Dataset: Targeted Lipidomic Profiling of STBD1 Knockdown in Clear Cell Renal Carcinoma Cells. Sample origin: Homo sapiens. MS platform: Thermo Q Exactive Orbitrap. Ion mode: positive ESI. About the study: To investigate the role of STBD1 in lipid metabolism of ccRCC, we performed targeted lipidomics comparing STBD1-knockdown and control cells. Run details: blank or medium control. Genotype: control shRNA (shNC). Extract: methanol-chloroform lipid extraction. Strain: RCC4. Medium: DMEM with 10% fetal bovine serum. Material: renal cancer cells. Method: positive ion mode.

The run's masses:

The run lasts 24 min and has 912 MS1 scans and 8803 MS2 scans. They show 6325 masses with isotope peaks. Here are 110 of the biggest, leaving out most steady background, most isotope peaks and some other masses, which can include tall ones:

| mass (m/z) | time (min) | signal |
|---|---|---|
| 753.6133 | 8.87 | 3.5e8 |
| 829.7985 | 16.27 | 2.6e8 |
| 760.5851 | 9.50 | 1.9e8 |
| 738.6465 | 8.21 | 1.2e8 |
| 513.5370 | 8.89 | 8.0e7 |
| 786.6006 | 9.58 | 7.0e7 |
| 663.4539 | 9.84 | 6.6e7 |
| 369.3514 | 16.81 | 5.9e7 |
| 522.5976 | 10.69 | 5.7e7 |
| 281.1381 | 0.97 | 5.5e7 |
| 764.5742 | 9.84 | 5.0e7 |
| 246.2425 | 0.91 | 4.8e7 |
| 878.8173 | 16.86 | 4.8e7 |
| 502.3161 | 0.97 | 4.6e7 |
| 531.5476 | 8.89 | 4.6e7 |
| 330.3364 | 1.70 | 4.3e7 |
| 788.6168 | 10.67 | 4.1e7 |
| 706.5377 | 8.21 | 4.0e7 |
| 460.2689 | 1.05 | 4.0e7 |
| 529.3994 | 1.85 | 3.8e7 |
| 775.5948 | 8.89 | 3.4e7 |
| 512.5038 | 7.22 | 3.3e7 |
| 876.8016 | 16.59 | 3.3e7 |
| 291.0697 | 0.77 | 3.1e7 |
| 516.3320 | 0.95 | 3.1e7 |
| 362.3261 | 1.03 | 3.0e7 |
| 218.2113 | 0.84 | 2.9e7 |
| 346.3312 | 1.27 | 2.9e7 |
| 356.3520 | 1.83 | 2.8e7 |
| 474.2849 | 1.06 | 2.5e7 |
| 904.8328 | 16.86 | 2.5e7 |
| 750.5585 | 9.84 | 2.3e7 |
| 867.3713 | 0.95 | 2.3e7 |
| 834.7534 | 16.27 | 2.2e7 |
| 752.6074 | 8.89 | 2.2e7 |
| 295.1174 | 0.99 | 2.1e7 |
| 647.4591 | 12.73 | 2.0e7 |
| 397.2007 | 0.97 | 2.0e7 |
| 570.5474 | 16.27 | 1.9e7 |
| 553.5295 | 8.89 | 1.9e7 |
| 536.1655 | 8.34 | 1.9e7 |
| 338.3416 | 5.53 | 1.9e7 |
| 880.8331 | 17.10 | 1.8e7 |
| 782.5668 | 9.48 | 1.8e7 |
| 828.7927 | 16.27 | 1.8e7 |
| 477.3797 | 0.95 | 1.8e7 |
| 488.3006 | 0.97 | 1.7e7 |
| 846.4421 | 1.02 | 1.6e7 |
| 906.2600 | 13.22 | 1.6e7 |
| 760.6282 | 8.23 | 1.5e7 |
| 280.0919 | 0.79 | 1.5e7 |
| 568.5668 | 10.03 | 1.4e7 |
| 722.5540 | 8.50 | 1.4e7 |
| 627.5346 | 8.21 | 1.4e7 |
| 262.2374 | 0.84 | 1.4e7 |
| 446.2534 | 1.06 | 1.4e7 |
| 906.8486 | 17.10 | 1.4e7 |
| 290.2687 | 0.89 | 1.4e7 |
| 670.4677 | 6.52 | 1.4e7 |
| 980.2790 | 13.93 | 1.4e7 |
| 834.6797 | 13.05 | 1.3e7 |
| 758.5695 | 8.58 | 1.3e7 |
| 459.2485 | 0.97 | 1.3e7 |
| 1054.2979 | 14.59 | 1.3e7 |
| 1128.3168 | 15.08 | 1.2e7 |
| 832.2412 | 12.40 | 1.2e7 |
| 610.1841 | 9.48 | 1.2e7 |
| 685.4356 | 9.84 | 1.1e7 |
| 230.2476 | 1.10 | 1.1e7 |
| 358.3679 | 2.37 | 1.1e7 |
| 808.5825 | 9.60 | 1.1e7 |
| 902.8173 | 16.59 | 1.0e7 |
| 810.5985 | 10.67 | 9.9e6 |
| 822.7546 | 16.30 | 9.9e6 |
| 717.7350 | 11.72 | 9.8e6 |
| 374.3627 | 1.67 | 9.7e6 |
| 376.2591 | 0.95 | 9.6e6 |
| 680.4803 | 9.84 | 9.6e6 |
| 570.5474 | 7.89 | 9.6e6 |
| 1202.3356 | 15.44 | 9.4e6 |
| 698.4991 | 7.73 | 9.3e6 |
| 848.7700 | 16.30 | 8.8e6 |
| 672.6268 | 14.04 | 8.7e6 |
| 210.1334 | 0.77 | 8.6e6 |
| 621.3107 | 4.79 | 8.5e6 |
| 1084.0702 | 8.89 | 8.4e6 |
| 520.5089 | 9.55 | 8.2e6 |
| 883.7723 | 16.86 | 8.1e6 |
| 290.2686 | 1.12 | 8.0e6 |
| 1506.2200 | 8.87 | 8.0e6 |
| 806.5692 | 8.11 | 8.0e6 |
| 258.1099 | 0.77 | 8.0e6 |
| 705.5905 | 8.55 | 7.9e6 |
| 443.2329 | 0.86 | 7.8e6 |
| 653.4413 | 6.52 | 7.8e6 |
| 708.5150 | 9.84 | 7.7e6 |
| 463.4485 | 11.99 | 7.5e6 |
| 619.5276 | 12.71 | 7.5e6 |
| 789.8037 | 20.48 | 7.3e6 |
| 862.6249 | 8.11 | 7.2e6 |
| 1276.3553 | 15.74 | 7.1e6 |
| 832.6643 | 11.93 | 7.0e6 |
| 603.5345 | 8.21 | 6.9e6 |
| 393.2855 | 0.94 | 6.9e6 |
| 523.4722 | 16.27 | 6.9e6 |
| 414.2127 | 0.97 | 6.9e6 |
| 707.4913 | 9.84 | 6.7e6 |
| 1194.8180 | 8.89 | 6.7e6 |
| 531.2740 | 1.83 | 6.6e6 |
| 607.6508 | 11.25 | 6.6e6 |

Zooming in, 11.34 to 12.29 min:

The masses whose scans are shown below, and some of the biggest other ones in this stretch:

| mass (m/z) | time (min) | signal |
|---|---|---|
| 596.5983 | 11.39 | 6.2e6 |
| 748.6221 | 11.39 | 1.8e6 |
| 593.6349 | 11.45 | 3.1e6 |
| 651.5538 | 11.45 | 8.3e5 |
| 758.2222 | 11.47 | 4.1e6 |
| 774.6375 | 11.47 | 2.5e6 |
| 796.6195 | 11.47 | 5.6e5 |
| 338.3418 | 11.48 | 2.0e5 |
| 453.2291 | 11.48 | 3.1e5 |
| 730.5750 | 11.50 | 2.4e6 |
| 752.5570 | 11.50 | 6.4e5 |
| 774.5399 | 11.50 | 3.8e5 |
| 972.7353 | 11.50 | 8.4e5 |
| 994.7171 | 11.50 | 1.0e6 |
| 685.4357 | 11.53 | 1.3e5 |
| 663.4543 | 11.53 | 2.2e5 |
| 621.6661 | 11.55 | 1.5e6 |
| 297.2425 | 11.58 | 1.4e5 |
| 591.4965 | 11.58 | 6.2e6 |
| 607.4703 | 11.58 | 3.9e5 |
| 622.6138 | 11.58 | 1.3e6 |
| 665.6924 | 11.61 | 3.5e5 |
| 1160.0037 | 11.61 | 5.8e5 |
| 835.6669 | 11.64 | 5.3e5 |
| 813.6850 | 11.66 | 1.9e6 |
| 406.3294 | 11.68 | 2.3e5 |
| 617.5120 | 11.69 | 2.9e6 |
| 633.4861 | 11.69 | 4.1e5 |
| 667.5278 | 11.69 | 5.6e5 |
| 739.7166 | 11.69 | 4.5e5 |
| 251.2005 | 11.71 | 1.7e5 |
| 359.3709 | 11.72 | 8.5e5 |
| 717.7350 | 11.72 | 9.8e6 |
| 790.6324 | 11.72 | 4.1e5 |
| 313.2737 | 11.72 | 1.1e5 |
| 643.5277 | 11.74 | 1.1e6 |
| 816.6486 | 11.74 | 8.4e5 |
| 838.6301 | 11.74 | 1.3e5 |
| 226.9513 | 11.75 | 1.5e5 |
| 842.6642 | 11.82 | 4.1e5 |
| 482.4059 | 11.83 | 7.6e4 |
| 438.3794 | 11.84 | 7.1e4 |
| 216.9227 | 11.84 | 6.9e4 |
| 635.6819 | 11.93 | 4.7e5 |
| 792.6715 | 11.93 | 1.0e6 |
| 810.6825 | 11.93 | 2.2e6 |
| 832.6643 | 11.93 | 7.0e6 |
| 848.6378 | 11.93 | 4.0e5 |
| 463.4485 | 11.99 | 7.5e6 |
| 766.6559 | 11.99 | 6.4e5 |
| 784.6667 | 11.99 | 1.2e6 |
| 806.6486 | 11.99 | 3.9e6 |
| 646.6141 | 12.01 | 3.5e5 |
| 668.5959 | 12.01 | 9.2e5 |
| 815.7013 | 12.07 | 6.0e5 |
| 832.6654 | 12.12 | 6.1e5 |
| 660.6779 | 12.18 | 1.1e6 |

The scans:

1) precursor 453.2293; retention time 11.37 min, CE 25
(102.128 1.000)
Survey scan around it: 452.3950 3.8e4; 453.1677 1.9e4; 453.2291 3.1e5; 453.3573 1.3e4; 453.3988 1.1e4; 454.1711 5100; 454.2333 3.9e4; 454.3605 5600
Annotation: Low-mass fragments fit 102.128 C6H16N+.

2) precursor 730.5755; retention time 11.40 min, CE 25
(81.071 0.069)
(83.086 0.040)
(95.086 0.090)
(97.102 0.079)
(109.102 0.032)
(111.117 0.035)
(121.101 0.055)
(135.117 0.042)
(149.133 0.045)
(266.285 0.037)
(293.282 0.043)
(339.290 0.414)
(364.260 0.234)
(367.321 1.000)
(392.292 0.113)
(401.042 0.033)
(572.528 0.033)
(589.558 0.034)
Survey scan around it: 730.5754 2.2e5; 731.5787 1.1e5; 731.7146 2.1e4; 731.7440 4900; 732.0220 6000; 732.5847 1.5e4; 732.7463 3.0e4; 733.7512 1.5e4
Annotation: Ion formula C41H81NO7P+; adduct and structure open.

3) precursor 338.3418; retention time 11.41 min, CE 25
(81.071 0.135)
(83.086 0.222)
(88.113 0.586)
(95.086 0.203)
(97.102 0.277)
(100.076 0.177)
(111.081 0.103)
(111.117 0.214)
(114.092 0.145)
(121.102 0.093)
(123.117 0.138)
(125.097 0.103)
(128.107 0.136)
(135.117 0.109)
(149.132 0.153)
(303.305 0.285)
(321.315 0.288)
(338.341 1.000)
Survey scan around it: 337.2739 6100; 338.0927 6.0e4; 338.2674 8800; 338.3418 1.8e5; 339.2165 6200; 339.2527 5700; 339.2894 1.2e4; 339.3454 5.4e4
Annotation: C22H44NO+; most likely C22H43NO as [M+H]+. No structure assigned. (p = 0.91). Likely class: Fatty Acyls.
Fragment ions: 81.071 = C6H9+ | 83.086 = C6H11+ | 88.113 = C5H14N+ | 95.086 = C7H11+ | 97.102 = C7H13+ | 100.076 = C5H10NO+ | 111.081 = C7H11O+ | 111.117 = C8H15+ | 114.092 = C6H12NO+ | 121.102 = C9H13+ | 123.117 = C9H15+ | 125.097 = C8H13O+ | 128.107 = C7H14NO+ | 135.117 = C10H15+ | 149.132 = C11H17+ | 338.341 = C22H44NO+ (precursor)

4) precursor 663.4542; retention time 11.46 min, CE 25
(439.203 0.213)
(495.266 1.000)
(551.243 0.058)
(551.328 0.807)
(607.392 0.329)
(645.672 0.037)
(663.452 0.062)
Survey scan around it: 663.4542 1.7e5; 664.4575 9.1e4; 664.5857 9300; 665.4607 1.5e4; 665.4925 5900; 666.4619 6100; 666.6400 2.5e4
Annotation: [M+H]+ of C42H63O4P, probably Tris(2,4-di-tert-butylphenyl)phosphate, CC(C)(C)c1ccc(OP(=O)(Oc2ccc(C(C)(C)C)cc2C(C)(C)C)Oc2ccc(C(C)(C)C)cc2C(C)(C)C)c(C(C)(C)C)c1.

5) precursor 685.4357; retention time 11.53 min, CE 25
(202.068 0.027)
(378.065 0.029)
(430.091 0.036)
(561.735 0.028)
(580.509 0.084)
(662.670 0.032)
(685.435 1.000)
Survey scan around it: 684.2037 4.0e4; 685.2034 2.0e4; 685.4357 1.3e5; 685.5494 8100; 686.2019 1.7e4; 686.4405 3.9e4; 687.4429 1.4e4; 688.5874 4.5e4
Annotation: Ion formula C42H63NaO4P+; adduct and structure open. This ion alone may not settle the call.

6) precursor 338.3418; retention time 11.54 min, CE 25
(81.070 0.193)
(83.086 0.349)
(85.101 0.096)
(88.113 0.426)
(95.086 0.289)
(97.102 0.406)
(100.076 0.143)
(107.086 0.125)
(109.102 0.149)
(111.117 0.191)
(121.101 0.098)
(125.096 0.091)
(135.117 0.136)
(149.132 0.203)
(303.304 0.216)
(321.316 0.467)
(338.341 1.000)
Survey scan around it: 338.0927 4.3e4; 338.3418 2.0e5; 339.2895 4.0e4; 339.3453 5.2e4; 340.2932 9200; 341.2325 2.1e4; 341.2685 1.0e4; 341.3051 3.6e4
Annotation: Precursor loses NH3 to 321.316. Low-mass fragments fit 135.117 C10H15+, 125.096 C8H13O+, 121.101 C9H13+, 111.117 C8H15+, 109.102 C8H13+, 107.086 C8H11+, 100.076 C5H10NO+, 97.102 C7H13+, 95.086 C7H11+, 88.113 C5H14N+, 85.101 C6H13+, 83.086 C6H11+, 81.070 C6H9+.

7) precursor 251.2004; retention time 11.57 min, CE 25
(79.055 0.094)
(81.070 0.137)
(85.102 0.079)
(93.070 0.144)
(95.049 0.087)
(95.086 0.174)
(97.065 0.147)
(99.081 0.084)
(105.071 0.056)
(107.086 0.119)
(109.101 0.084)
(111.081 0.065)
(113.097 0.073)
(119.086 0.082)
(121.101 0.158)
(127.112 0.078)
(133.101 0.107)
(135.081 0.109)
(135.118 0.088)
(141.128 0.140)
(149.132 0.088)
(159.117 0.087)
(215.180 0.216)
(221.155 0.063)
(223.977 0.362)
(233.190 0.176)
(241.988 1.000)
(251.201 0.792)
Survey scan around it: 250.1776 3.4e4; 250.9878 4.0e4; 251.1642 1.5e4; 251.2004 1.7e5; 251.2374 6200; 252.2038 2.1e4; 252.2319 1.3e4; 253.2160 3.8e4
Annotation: Ion formula C16H27O2+; adduct and structure open.

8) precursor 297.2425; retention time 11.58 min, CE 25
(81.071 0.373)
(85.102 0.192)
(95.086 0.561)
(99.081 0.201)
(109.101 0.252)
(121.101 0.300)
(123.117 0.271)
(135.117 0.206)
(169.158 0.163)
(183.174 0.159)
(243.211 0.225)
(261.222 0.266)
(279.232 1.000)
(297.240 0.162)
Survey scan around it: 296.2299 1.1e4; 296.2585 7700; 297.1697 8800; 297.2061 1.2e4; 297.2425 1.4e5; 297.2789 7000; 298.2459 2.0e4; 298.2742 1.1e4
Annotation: Ion formula C18H33O3+; adduct and structure open. (p = 1.00).
Fragment ions: 81.071 = C6H9+ | 85.102 = C6H13+ | 95.086 = C7H11+ | 99.081 = C6H11O+ | 109.101 = C8H13+ | 121.101 = C9H13+ | 123.117 = C9H15+ | 135.117 = C10H15+ | 183.174 = C12H23O+ | 243.211 = C18H27+ (loss of 3 H2O) | 261.222 = C18H29O+ (loss of 2 H2O)

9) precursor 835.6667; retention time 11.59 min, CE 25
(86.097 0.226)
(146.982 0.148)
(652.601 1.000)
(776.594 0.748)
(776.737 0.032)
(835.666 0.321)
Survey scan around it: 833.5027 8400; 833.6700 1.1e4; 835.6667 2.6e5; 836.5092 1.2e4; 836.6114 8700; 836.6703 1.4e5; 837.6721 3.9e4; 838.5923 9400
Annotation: Ion formula C47H93N2NaO6P+; adduct and structure open.

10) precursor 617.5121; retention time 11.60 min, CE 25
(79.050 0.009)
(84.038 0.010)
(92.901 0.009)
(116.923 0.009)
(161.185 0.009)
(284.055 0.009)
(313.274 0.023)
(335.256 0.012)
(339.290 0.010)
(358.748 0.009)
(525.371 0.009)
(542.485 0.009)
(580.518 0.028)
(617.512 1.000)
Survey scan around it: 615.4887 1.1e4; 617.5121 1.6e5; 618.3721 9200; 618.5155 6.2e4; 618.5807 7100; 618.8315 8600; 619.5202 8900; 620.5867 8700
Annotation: Ion formula C37H70NaO5+; adduct and structure open. This scan alone may not settle the call.

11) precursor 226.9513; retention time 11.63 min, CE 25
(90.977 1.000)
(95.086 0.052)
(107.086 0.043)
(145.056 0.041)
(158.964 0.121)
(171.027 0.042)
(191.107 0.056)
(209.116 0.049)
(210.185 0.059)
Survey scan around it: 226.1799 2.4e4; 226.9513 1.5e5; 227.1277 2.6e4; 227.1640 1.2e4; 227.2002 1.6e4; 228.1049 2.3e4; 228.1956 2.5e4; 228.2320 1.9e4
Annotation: Likely salt cluster ion. (p = 0.97)

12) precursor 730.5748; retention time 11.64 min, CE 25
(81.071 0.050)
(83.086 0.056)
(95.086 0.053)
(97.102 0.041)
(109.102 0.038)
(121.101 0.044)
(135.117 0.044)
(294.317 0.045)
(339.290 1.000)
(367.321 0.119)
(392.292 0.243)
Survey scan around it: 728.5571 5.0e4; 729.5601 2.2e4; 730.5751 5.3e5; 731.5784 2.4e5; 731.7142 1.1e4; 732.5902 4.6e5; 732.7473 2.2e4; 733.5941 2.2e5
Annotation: Ion formula C41H81NO7P+; adduct and structure open.

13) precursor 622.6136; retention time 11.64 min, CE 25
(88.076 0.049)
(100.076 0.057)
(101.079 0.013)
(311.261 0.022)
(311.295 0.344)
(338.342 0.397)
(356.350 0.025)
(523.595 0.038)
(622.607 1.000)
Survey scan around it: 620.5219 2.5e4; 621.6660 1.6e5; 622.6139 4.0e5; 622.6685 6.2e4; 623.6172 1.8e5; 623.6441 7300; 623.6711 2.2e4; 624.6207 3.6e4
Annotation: Low-mass fragments fit 100.076 C5H10NO+, 88.076 C4H10NO+.

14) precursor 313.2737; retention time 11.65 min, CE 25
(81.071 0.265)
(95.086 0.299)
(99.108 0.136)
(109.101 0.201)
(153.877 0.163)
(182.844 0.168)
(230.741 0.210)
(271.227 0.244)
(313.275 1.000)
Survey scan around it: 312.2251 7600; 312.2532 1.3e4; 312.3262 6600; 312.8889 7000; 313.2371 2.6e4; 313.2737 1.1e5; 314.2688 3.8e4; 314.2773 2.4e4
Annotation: Ion formula C19H37O3+; adduct and structure open. May be an in-source fragment.

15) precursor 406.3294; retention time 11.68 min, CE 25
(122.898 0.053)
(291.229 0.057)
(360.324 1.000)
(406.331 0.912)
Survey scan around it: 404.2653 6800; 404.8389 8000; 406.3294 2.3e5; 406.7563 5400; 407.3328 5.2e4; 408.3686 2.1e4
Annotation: Best ion formula, uncertain: C23H45NNaO3+.

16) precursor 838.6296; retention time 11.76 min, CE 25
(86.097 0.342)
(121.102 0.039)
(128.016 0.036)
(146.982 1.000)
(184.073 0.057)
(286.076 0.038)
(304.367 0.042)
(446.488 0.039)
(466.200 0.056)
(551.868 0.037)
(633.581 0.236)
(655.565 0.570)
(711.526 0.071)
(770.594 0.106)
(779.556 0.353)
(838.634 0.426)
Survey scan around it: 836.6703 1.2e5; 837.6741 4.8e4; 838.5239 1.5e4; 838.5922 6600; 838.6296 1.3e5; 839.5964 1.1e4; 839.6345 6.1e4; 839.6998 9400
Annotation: [M+Na]+ of PC 38:1, C46H90NO8P. This ion alone may not settle the call. (p = 0.92).
Fragment ions: 86.097 = C5H12N+ | 146.982 = C2H5NaO4P+ | 633.581 = C39H78NaO4+ | 655.565 = C41H76NaO4+ | 838.634 = C46H90NNaO8P+ (precursor)

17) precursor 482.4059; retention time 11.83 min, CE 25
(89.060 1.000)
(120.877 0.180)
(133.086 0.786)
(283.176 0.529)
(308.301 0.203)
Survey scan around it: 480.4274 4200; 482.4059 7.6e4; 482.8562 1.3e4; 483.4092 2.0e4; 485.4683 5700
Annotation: C25H56NO7+; most likely C25H52O7 as [M+NH4]+. No structure assigned. (p = 0.87). Likely class: Organooxygen compounds. This scan alone may not settle the call.
Ranked candidates for C25H52O7 [M+NH4]+: 25% CCCCCCCCCCCCCOCCOCCOCCOCCOCCOCCO | 5% CCCCCCCCCCCC(C)OCCOCCOCCOCCOCCOCCO (in silico) | 70% none of these
Fragment ions: 283.176 = C12H27O7+

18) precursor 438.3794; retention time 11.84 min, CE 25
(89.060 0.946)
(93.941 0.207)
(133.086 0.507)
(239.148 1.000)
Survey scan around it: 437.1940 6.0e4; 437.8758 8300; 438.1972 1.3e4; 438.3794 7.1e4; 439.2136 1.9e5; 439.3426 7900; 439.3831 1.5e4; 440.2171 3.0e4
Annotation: Ion formula C23H52NO6+; adduct and structure open. (p = 0.97) Likely class: Organooxygen compounds.

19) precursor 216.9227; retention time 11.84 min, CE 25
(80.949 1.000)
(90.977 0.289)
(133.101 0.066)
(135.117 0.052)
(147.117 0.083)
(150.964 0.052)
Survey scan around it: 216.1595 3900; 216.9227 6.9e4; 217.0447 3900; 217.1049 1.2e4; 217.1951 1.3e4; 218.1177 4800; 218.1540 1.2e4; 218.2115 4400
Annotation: Reads as salt cluster ion (C2H2O4ClNa4+). (p = 0.97)

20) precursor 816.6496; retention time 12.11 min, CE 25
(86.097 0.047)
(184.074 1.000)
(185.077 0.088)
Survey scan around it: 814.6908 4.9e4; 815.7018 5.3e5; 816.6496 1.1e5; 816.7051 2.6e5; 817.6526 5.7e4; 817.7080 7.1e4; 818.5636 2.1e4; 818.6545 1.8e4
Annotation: This mass peaks at the same time as that of scan 16, and together they fit one molecule, C46H90NO8P, as [M+Na]+ there and [M+H]+ here. That would make the ion C46H91NO8P+.
Fragment ions: 86.097 = C5H12N+ | 184.074 = C5H15NO4P+

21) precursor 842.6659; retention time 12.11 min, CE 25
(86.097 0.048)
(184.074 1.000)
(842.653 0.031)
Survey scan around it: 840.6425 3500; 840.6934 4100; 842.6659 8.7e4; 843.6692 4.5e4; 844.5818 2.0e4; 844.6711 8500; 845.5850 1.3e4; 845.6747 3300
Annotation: Level 3: PC 40:2 | C48H92NO8P | [M+H]+.
Fragment ions: 86.097 = C5H12N+ | 184.074 = C5H15NO4P+

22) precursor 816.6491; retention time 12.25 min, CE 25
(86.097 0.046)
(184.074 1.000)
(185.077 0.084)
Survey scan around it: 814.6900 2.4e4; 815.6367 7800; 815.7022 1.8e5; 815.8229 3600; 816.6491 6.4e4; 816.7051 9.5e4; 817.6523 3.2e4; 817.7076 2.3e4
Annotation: This mass peaks at the same time as that of scan 16, and the two masses fit one molecule, C46H90NO8P, as [M+Na]+ there and [M+H]+ here. That would make the ion C46H91NO8P+.
Fragment ions: 86.097 = C5H12N+ | 184.074 = C5H15NO4P+

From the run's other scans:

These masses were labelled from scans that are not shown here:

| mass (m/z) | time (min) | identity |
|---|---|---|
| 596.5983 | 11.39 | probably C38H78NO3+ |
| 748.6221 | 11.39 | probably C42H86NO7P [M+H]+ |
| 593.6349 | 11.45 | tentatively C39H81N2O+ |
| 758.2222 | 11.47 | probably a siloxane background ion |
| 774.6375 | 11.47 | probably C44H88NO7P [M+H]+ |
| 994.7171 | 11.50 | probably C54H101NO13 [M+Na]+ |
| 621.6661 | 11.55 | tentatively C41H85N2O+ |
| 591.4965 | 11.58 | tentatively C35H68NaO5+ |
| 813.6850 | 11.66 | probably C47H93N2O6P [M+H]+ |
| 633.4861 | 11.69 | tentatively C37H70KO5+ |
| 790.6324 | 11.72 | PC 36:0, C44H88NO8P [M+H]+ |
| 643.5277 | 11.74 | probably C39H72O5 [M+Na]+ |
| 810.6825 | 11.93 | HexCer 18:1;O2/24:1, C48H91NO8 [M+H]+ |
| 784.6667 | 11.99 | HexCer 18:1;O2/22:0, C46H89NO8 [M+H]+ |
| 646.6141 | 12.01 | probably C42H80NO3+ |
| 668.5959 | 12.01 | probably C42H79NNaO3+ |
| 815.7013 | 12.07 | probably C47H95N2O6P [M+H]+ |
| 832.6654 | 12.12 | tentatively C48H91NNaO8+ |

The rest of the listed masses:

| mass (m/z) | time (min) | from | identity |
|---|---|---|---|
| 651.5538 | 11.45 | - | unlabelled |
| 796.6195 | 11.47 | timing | probably [M+Na]+ of the molecule that gives 774.6375 (C44H88NO7P) |
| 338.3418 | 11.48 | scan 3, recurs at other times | probably C22H43NO [M+H]+ (perhaps background, or a peak's tail) |
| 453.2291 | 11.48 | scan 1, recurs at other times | unlabelled (perhaps background, or a peak's tail) |
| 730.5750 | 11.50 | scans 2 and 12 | probably C41H81NO7P+, which with 752.5570 and 774.5399 fits [M+H]+ of C41H80NO7P |
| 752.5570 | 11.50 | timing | probably [M+Na]+ of the molecule that gives 730.5750 (C41H80NO7P) |
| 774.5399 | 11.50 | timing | probably [M+2Na-H]+ of the molecule that gives 730.5750 (C41H80NO7P) |
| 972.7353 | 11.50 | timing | probably [M+H]+ of the molecule that gives 994.7171 (C54H101NO13) |
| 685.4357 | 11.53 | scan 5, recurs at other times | probably C42H63NaO4P+ (perhaps background, or a peak's tail) |
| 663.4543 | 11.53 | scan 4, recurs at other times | likely Tris(2,4-di-tert-butylphenyl)phosphate, C42H63O4P [M+H]+, usually a lab contaminant (perhaps background, or a peak's tail) |
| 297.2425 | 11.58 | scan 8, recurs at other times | C18H33O3+ (perhaps background, or a peak's tail) |
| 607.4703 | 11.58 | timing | probably [M+K]+ of the molecule that gives 591.4965 (tentatively C35H68O5) |
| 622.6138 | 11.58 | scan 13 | unlabelled |
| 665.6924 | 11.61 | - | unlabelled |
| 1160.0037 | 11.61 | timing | probably [2M+Na]+ of the molecule that gives 591.4965 (tentatively C35H68O5) |
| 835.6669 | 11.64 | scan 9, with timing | probably [M+Na]+ of the molecule that gives 813.6850 (C47H93N2O6P) |
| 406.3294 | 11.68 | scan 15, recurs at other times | tentatively C23H45NNaO3+ (perhaps background, or a peak's tail) |
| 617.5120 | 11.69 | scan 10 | probably C37H70NaO5+ |
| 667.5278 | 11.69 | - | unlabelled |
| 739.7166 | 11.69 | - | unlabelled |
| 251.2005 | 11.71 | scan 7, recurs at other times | probably C16H27O2+ (perhaps background, or a peak's tail) |
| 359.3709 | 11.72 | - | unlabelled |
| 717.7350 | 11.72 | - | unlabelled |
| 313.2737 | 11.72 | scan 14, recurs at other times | probably C19H37O3+ (perhaps background, or a peak's tail) |
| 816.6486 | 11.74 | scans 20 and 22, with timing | probably [M+H]+ of the molecule that gives 838.6301 (likely PC 38:1) |
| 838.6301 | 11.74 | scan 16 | likely PC 38:1, C46H90NO8P [M+Na]+ |
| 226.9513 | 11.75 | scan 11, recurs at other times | probably a salt cluster ion (perhaps background, or a peak's tail) |
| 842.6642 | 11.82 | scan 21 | PC 40:2, C48H92NO8P [M+H]+ |
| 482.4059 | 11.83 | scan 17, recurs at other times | probably C25H52O7 [M+NH4]+ (perhaps background, or a peak's tail) |
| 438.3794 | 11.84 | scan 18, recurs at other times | C23H52NO6+ (perhaps background, or a peak's tail) |
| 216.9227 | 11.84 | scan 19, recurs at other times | probably a salt cluster ion (perhaps background, or a peak's tail) |
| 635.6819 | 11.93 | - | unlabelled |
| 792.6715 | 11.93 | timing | probably [M+H-H2O]+ of the molecule that gives 810.6825 (HexCer 18:1;O2/24:1) |
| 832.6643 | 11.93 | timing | probably [M+Na]+ of the molecule that gives 810.6825 (HexCer 18:1;O2/24:1) |
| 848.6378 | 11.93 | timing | probably [M+K]+ of the molecule that gives 810.6825 (HexCer 18:1;O2/24:1) |
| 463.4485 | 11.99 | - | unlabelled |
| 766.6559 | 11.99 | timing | probably [M+H-H2O]+ of the molecule that gives 784.6667 (HexCer 18:1;O2/22:0) |
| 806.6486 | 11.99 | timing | probably [M+Na]+ of the molecule that gives 784.6667 (HexCer 18:1;O2/22:0) |
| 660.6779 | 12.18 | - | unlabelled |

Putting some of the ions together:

- At 11.47 min, 2 masses probably come from one molecule, C44H88NO7P: 774.6375 [M+H]+ and 796.6195 [M+Na]+.
- At 11.50 min, 2 masses probably come from one molecule, C54H101NO13: 994.7171 [M+Na]+ and 972.7353 [M+H]+.
- At 11.50 min, 3 masses probably come from one molecule, C41H80NO7P: 730.5750 [M+H]+, 752.5570 [M+Na]+ and 774.5399 [M+2Na-H]+.
- At 11.58 min, 3 masses probably come from one molecule, C35H68O5: 591.4965 [M+Na]+, 607.4703 [M+K]+ and 1160.0037 [2M+Na]+.
- At 11.66 min, 2 masses probably come from one molecule, C47H93N2O6P: 813.6850 [M+H]+ and 835.6669 [M+Na]+.
- At 11.74 min, 2 masses probably come from one molecule, likely PC 38:1 (C46H90NO8P): 838.6301 [M+Na]+ and 816.6486 [M+H]+.
- At 11.93 min, 4 masses probably come from one molecule, HexCer 18:1;O2/24:1 (C48H91NO8): 810.6825 [M+H]+, 832.6643 [M+Na]+, 848.6378 [M+K]+ and 792.6715 [M+H-H2O]+.
- At 11.99 min, 3 masses probably come from one molecule, HexCer 18:1;O2/22:0 (C46H89NO8): 784.6667 [M+H]+, 806.6486 [M+Na]+ and 766.6559 [M+H-H2O]+.